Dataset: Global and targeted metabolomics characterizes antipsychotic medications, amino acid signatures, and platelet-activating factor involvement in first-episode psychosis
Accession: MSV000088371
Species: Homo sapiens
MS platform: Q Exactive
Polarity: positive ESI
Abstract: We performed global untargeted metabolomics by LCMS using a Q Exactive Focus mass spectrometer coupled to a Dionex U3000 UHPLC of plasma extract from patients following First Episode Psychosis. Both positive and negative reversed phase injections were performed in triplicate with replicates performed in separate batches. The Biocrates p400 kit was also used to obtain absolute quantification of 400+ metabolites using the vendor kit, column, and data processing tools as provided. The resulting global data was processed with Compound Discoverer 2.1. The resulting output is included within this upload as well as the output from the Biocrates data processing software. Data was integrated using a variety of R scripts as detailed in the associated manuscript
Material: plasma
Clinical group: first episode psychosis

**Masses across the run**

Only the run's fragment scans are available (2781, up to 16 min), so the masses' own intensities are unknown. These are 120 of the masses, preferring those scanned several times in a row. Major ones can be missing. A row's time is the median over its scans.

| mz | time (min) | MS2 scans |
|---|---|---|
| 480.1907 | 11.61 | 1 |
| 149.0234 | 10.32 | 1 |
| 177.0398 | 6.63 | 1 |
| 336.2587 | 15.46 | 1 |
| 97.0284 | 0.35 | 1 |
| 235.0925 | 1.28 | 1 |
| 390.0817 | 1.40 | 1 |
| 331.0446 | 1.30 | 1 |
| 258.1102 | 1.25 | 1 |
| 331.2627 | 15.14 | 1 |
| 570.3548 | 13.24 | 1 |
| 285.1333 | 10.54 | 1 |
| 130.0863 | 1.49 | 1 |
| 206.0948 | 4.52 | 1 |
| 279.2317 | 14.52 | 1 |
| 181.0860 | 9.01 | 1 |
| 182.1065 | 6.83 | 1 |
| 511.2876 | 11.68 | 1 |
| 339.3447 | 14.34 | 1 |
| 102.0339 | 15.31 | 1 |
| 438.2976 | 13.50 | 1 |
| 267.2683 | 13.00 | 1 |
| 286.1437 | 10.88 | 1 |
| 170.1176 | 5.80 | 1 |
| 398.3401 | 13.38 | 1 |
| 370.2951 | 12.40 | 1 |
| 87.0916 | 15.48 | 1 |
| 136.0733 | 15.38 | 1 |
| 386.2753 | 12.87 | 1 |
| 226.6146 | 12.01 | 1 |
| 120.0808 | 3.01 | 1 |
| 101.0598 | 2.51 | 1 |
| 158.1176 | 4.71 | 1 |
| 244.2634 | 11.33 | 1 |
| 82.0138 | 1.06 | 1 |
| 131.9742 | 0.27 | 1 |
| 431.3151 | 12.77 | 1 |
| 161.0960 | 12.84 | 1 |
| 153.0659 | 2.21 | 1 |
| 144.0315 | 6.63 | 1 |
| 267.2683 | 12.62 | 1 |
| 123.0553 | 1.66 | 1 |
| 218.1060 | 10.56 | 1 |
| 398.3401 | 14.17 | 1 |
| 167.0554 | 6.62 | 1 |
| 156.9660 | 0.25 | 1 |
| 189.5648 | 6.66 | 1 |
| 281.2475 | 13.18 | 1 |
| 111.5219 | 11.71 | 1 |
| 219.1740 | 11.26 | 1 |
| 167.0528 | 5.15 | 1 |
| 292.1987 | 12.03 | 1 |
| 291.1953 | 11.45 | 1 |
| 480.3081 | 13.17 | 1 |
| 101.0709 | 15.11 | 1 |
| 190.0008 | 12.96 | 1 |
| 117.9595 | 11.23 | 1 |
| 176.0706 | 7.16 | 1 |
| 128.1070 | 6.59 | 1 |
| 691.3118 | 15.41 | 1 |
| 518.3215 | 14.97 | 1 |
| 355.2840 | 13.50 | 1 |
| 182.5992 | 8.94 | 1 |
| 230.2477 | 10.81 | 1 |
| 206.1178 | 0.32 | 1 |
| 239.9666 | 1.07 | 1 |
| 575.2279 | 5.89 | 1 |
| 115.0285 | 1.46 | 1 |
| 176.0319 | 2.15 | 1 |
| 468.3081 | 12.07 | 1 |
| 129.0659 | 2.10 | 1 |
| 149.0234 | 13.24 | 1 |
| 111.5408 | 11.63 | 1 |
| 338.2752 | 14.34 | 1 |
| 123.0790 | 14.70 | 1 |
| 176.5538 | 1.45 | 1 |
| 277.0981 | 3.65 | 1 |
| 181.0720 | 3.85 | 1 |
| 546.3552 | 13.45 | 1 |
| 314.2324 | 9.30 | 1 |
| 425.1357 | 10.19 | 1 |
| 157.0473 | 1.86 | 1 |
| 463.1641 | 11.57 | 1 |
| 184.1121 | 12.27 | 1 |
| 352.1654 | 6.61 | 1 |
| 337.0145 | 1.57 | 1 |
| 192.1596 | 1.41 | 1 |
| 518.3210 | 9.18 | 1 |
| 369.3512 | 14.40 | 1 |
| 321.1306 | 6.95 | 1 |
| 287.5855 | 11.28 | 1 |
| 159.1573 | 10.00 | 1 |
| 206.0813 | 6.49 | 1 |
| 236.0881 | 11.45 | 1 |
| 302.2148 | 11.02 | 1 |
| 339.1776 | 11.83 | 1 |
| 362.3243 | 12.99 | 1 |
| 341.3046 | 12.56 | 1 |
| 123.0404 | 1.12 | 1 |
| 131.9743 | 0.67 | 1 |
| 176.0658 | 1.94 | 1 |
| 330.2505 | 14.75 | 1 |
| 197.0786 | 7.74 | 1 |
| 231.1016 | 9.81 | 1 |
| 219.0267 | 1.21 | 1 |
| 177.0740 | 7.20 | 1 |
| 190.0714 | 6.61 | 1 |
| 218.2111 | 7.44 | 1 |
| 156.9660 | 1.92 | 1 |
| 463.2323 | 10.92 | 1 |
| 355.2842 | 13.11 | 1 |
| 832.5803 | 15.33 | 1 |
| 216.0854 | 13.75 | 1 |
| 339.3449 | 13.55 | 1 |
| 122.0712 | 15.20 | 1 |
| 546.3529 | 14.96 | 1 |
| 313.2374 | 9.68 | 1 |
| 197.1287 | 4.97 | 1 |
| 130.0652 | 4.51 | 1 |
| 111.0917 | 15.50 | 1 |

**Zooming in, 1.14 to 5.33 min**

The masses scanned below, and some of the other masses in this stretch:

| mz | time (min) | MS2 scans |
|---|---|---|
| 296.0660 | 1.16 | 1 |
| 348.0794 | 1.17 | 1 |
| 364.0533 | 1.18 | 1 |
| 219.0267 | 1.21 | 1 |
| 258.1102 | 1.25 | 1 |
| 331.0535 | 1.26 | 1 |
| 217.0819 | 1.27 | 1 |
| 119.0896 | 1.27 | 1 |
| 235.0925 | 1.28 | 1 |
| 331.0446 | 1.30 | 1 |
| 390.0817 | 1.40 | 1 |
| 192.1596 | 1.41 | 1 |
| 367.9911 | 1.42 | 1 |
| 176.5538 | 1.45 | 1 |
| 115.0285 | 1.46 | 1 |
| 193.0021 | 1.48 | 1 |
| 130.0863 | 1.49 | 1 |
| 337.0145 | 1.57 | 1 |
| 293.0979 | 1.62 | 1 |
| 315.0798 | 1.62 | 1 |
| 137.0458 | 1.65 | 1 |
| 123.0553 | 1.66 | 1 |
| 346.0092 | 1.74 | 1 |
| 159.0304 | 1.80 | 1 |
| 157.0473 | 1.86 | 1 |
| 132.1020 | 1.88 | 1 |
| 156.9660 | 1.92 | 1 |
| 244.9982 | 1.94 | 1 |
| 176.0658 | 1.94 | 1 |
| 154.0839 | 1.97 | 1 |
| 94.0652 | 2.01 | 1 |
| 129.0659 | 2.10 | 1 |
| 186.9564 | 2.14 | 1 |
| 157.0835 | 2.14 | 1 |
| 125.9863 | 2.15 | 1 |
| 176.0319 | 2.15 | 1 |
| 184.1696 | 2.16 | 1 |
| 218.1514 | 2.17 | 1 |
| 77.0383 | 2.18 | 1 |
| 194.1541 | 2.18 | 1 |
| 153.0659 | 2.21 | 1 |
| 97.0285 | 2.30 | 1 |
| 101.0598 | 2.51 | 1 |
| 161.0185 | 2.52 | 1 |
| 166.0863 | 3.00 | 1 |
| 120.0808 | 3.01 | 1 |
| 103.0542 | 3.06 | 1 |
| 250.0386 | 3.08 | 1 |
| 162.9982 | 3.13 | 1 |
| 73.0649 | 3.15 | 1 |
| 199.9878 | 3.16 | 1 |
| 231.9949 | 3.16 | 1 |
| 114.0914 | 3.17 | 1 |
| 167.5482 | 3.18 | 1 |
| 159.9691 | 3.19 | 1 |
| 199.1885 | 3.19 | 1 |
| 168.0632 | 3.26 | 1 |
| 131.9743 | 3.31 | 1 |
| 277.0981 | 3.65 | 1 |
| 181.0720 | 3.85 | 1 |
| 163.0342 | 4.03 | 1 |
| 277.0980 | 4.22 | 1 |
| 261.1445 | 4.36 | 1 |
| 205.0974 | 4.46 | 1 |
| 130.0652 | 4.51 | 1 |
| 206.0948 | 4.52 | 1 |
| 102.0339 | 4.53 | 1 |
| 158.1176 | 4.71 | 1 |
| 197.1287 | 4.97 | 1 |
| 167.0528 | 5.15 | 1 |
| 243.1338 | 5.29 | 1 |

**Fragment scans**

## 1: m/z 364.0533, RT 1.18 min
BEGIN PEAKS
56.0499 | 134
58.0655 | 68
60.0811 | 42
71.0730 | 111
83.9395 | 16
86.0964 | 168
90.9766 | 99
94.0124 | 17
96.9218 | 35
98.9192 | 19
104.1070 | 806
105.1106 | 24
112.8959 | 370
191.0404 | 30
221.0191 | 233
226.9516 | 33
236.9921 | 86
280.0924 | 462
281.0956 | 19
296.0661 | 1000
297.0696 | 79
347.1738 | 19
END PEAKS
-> Ion formula probably C9H21KNNaO8P+. Another ion of the same compound would help confirm this.
Peaks:
56.0499 C3H6N+
58.0655 C3H8N+
60.0811 C3H10N+
86.0964 C5H12N+
104.1070 C5H14NO+
236.9921 C5H11KO6P+ loss of C4H10NNaO2
280.0924 C8H20NNaO6P+ loss of CHKO2
296.0661 C8H20KNO6P+ loss of CHNaO2

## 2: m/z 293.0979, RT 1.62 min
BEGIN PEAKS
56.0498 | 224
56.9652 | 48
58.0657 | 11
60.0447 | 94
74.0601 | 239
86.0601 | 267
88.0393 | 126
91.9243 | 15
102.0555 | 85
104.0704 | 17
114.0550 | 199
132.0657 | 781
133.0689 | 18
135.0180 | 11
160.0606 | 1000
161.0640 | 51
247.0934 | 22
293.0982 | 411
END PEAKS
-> Neutral formula C10H16N2O8 ([M+H]+); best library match EDTA, SMILES O=C(O)CN(CCN(CC(=O)O)CC(=O)O)CC(=O)O.
Peaks:
56.0498 C3H6N+
60.0447 C2H6NO+
74.0601 C3H8NO+
86.0601 C4H8NO+
88.0393 C3H6NO2+
102.0555 C4H8NO2+ loss of C6H9NO6
104.0704 C4H10NO2+ loss of C6H7NO6
114.0550 C5H8NO2+ loss of C5H9NO6
132.0657 C5H10NO3+ loss of C5H7NO5
160.0606 C6H10NO4+ (*CCN(CC(=O)O)CC(=O)O)
247.0934 C9H15N2O6+ loss of CH2O2
293.0982 C10H17N2O8+ (precursor)

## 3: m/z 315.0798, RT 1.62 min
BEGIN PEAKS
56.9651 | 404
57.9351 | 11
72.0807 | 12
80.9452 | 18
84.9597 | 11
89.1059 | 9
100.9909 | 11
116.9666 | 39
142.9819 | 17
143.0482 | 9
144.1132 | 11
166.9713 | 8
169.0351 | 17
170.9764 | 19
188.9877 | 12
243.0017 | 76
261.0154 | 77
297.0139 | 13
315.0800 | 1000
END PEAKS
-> Appears at about the same time as scan 2, and the two masses fit one molecule, C10H16N2O8, as [M+H]+ there and [M+Na]+ here. That would make the ion C10H16N2NaO8+.

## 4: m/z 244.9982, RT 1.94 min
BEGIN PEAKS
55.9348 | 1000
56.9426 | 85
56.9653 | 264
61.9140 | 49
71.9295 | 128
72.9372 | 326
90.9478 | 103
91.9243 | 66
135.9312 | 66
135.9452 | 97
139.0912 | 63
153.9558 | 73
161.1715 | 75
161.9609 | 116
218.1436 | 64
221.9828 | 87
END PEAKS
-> Likely inorganic or metal-containing ion.

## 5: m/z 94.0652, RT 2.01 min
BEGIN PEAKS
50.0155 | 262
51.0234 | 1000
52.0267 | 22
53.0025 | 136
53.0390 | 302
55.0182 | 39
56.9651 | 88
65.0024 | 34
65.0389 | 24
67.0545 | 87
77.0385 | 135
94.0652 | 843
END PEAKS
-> Ion formula C6H8N+; adduct and structure open.
Peaks:
50.0155 C4H2+•
51.0234 C4H3+ loss of C2H5N
53.0390 C4H5+ loss of C2H3N
67.0545 C5H7+ loss of HCN
77.0385 C6H5+ loss of NH3
94.0652 C6H8N+ (precursor)

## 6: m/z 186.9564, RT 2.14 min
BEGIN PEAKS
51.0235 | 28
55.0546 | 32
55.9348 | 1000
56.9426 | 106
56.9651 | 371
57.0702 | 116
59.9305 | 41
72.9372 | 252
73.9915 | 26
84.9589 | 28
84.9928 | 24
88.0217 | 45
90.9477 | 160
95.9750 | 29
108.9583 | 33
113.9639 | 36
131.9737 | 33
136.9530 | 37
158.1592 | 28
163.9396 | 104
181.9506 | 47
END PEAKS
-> Likely inorganic or metal-containing ion.

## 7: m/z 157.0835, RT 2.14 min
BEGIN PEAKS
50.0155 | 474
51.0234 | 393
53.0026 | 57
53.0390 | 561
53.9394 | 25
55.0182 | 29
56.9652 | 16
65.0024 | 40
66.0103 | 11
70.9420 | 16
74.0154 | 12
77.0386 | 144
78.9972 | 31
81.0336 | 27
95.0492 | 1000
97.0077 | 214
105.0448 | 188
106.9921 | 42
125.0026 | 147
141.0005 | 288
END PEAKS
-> Ion formula probably C6H14NaO3+. The call may need more than this one scan.

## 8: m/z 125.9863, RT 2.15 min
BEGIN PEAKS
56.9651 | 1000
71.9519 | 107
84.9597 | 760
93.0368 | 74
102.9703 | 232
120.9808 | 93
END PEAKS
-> Likely inorganic or metal-containing ion.

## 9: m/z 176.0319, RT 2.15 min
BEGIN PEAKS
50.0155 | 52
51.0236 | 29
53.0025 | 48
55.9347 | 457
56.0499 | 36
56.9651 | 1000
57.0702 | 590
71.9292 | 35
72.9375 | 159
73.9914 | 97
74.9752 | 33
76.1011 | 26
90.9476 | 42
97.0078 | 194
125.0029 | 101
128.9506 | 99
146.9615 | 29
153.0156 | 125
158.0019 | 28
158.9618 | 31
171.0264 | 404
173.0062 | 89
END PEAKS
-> Ion formula probably C7H7NNaO3+. Another ion of the same compound would help confirm this. Much of the strong signal is not assigned to this ion.

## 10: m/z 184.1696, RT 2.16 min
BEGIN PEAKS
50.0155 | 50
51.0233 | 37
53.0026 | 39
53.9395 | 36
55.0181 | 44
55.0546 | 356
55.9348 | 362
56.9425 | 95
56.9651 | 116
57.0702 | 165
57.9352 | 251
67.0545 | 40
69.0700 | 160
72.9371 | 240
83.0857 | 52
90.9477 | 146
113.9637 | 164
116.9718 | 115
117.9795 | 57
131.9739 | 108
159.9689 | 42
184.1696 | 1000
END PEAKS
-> Ion formula C11H22NO+; adduct and structure open.

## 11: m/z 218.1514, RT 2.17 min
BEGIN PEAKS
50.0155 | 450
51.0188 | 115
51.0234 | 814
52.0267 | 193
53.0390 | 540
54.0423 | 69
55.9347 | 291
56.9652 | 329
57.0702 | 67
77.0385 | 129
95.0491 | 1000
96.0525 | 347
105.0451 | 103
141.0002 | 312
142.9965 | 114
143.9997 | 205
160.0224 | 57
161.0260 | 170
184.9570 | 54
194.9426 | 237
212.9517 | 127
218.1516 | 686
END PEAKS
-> Ion C12H21NNaO+, likely [M+Na]+ of C12H21NO; structure open. Another ion of the same compound would help confirm this.
Peaks:
50.0155 C4H2+•
51.0234 C4H3+ loss of C8H18NNaO
53.0390 C4H5+ loss of C8H16NNaO
57.0702 C4H9+ loss of C8H12NNaO
77.0385 C6H5+
95.0491 C6H7O+ loss of C6H14NNa
218.1516 C12H21NNaO+ (precursor)

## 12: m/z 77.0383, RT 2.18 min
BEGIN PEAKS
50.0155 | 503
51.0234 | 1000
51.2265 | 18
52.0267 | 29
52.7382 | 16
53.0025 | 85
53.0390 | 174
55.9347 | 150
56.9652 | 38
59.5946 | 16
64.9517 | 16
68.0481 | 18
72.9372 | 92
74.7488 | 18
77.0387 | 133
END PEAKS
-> Ion formula probably C6H5+.
Peaks:
50.0155 C4H2+•
51.0234 C4H3+ loss of C2H2
77.0387 C6H5+ (precursor)

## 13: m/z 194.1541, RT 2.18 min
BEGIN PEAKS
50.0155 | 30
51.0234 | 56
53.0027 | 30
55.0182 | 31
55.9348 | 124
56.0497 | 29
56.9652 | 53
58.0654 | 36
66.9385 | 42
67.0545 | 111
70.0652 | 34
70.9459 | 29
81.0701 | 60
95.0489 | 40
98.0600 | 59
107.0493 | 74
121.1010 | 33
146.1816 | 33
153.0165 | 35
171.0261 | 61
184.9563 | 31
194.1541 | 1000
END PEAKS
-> Ion formula C12H20NO+; adduct and structure open. A better scan would help confirm this.
Peaks:
50.0155 C4H2+•
51.0234 C4H3+ loss of C8H17NO
53.0027 C3HO+ loss of C9H19N
55.0182 C3H3O+ loss of C9H17N
56.0497 C3H6N+ loss of C9H14O
58.0654 C3H8N+ loss of C9H12O
67.0545 C5H7+ loss of C7H13NO
70.0652 C4H8N+ loss of C8H12O
81.0701 C6H9+ loss of C6H11NO
95.0489 C6H7O+ loss of C6H13N
98.0600 C5H8NO+ loss of C7H12
107.0493 C7H7O+ loss of C5H13N
121.1010 C9H13+ loss of C3H7NO
194.1541 C12H20NO+ (precursor)

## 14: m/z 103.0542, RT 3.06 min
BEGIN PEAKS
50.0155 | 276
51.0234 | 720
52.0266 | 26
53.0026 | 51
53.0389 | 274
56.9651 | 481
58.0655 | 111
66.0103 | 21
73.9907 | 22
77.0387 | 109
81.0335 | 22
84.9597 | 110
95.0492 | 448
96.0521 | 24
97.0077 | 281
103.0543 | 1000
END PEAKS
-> Ion formula C8H7+; adduct and structure open.

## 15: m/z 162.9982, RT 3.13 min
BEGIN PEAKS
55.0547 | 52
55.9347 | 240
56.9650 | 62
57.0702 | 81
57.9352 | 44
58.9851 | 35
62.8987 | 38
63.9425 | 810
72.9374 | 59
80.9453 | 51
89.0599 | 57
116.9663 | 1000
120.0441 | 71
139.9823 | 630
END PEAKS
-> Likely inorganic or metal-containing ion.

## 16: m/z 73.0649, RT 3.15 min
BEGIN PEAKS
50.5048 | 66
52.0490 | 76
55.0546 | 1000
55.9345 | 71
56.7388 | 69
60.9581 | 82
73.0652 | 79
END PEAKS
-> Ion formula C4H9O+; adduct and structure open.
Ranked candidates for C4H8O [M+H]+:
14% 2-methylpropanal, CC(C)C=O
6% Butanone, CCC(C)=O
3% Butanal, CCCC=O
77% none of these
Peaks:
55.0546 C4H7+ loss of H2O
73.0652 C4H9O+ (precursor)

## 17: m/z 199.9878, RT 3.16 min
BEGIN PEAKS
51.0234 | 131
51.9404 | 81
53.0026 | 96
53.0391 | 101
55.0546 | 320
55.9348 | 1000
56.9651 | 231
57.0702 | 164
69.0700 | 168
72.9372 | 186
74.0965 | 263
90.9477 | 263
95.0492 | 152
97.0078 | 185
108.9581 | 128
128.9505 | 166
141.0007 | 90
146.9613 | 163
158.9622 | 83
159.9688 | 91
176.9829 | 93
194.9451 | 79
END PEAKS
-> Probably not a sample metabolite as such: iron adduct ion, FeC5H8N2O3+.

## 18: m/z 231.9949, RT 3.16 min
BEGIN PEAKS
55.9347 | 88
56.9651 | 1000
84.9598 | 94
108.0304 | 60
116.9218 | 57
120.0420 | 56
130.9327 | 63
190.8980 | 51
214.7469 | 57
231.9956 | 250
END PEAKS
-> Likely inorganic or metal-containing ion.

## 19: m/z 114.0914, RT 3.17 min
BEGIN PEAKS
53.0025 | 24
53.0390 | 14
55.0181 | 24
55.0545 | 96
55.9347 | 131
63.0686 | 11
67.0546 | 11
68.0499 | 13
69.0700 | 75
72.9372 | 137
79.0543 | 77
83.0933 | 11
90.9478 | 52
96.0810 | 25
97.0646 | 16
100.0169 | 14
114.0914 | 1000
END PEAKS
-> Ion formula C6H12NO+; adduct and structure open.
Peaks:
53.0025 C3HO+
53.0390 C4H5+ loss of C2H7NO
55.0181 C3H3O+ loss of C3H9N
55.0545 C4H7+ loss of C2H5NO
67.0546 C5H7+ loss of CH5NO
68.0499 C4H6N+ loss of C2H6O
69.0700 C5H9+ loss of CH3NO
79.0543 C6H7+ loss of H2O + NH3
96.0810 C6H10N+ loss of H2O
97.0646 C6H9O+ loss of NH3
114.0914 C6H12NO+ (precursor)

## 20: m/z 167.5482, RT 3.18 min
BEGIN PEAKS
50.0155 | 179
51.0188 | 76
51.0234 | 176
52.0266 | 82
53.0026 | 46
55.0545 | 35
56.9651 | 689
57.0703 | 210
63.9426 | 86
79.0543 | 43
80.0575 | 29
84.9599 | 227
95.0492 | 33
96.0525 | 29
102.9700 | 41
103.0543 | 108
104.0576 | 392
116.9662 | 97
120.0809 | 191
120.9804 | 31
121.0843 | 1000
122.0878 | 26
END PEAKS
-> Likely inorganic or metal-containing ion. A better scan would help confirm this.

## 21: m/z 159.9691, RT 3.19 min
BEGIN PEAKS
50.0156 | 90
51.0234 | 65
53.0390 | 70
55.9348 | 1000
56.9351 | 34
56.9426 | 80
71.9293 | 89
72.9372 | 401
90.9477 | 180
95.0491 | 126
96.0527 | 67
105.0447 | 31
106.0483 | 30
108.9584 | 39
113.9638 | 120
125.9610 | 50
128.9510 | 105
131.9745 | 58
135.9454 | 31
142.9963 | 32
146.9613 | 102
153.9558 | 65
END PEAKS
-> Probably not a sample metabolite as such: iron adduct ion, FeC3H6NO3+.

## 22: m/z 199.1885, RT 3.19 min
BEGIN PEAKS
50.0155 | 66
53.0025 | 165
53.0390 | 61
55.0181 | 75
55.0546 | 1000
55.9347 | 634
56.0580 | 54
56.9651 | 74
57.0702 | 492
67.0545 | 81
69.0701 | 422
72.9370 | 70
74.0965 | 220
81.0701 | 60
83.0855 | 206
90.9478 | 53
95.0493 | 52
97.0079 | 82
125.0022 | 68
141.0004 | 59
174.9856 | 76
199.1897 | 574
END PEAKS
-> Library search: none. No formula scored well. Fragments with one fitting formula: 74.0965 C4H12N+.

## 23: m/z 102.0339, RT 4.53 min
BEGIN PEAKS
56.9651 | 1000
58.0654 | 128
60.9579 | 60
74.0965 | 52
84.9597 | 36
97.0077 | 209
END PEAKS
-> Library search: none. No formula scored well.

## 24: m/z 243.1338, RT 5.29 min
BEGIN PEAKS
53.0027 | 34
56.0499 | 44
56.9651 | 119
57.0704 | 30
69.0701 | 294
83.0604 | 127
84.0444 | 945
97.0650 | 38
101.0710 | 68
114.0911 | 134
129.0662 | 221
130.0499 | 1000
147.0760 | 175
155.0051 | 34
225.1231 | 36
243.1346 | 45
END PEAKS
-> Ion C11H19N2O4+, likely [M+H]+ of C11H18N2O4; structure open.
Peaks:
56.0499 C3H6N+ loss of C8H13NO4
69.0701 C5H9+ loss of C6H10N2O4
83.0604 C4H7N2+ loss of C7H12O4
84.0444 C4H6NO+ loss of C7H13NO3
101.0710 C4H9N2O+ loss of C7H10O3
114.0911 C6H12NO+ loss of C5H7NO3
129.0662 C5H9N2O2+ loss of C6H10O2
130.0499 C5H8NO3+ loss of C6H11NO
147.0760 C5H11N2O3+ loss of C6H8O
243.1346 C11H19N2O4+ (precursor)

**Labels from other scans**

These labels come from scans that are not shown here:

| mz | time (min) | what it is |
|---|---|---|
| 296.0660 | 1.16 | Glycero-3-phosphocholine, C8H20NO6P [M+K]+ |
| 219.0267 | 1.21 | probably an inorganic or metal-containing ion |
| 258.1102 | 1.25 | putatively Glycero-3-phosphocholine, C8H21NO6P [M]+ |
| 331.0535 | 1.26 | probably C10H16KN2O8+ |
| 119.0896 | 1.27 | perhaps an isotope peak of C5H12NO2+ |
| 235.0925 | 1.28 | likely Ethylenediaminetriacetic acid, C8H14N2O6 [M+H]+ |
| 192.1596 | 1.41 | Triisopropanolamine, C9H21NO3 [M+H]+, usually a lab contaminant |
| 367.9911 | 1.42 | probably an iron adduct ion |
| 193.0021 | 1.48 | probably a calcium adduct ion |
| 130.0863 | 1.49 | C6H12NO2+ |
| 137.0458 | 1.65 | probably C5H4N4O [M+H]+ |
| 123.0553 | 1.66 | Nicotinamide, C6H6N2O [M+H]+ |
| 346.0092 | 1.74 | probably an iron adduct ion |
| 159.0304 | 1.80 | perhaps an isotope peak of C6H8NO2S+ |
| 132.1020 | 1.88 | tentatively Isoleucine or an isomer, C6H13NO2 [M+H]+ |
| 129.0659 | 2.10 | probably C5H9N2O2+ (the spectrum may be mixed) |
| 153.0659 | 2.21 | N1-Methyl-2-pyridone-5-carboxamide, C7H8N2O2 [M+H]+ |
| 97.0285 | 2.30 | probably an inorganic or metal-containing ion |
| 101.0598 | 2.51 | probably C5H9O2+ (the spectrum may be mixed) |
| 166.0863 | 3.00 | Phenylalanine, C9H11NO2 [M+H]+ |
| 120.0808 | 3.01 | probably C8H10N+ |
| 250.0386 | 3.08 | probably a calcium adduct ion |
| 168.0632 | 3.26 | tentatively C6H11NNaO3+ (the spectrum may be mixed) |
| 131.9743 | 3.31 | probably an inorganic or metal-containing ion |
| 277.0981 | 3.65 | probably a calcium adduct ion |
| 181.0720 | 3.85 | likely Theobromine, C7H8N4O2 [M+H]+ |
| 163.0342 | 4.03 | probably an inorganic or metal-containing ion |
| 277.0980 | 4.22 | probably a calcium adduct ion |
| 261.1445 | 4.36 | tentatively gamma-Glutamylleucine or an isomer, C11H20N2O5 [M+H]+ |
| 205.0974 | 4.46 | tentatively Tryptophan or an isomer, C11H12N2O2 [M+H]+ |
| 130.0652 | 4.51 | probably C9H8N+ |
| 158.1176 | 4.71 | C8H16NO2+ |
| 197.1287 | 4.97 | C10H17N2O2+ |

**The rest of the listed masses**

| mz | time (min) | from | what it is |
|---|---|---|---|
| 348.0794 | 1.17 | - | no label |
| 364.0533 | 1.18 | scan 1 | tentatively C9H21KNNaO8P+ |
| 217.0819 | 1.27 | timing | probably [M+H-H2O]+ of the molecule that gives 235.0925 (likely Ethylenediaminetriacetic acid) |
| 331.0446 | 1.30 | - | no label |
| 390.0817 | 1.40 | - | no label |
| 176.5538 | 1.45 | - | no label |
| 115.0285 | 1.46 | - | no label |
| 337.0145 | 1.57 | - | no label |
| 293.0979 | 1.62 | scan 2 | putatively EDTA, C10H16N2O8 [M+H]+, usually a lab contaminant |
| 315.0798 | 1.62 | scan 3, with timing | probably [M+Na]+ of the molecule that gives 293.0979 (putatively EDTA), usually a lab contaminant |
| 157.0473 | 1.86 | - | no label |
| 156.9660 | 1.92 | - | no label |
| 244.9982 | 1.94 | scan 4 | probably an inorganic or metal-containing ion |
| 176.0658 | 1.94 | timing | probably [M+2Na-H]+ of the molecule that gives 132.1020 (tentatively Isoleucine or an isomer) |
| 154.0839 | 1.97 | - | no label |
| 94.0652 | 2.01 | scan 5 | C6H8N+ |
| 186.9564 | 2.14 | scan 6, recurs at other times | probably an inorganic or metal-containing ion (perhaps background, or a peak's tail) |
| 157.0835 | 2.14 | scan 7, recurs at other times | tentatively C6H14NaO3+ (perhaps background, or a peak's tail) |
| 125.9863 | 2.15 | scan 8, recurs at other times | probably an inorganic or metal-containing ion (perhaps background, or a peak's tail) |
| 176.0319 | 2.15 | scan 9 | tentatively C7H7NNaO3+ (the spectrum may be mixed) |
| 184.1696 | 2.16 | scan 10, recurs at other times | probably C11H22NO+ (perhaps background, or a peak's tail) |
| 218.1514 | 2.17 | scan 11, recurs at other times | probably C12H21NO [M+Na]+ (perhaps background, or a peak's tail) |
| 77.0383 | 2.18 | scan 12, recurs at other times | tentatively C6H5+ (perhaps background, or a peak's tail) |
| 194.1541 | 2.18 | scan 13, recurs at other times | probably C12H20NO+ (perhaps background, or a peak's tail) |
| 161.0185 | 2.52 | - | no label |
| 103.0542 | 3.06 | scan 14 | probably C8H7+ |
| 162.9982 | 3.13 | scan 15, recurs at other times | probably an inorganic or metal-containing ion (perhaps background, or a peak's tail) |
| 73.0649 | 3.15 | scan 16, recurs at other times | C4H9O+ (perhaps background, or a peak's tail) |
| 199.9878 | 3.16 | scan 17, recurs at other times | probably an iron adduct ion (perhaps background, or a peak's tail) |
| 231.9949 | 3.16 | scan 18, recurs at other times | probably an inorganic or metal-containing ion (perhaps background, or a peak's tail) |
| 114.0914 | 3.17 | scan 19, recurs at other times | C6H12NO+ (perhaps background, or a peak's tail) |
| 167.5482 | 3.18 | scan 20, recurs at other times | probably an inorganic or metal-containing ion (perhaps background, or a peak's tail) |
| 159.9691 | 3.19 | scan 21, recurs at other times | probably an iron adduct ion (perhaps background, or a peak's tail) |
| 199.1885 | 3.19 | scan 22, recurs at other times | no label (perhaps background, or a peak's tail) |
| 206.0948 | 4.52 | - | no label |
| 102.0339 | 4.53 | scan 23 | no label |
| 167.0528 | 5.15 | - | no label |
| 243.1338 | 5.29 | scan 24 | probably C11H18N2O4 [M+H]+ |

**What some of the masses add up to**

- At 1.28 min, 2 masses probably come from one molecule, likely Ethylenediaminetriacetic acid (C8H14N2O6): 235.0925 [M+H]+ and 217.0819 [M+H-H2O]+.
- At 1.62 min, 2 masses probably come from one molecule, putatively EDTA (C10H16N2O8), usually a lab contaminant: 293.0979 [M+H]+ and 315.0798 [M+Na]+.
- At 1.88 min, 2 masses probably come from one molecule, tentatively Isoleucine or an isomer (C6H13NO2): 132.1020 [M+H]+ and 176.0658 [M+2Na-H]+.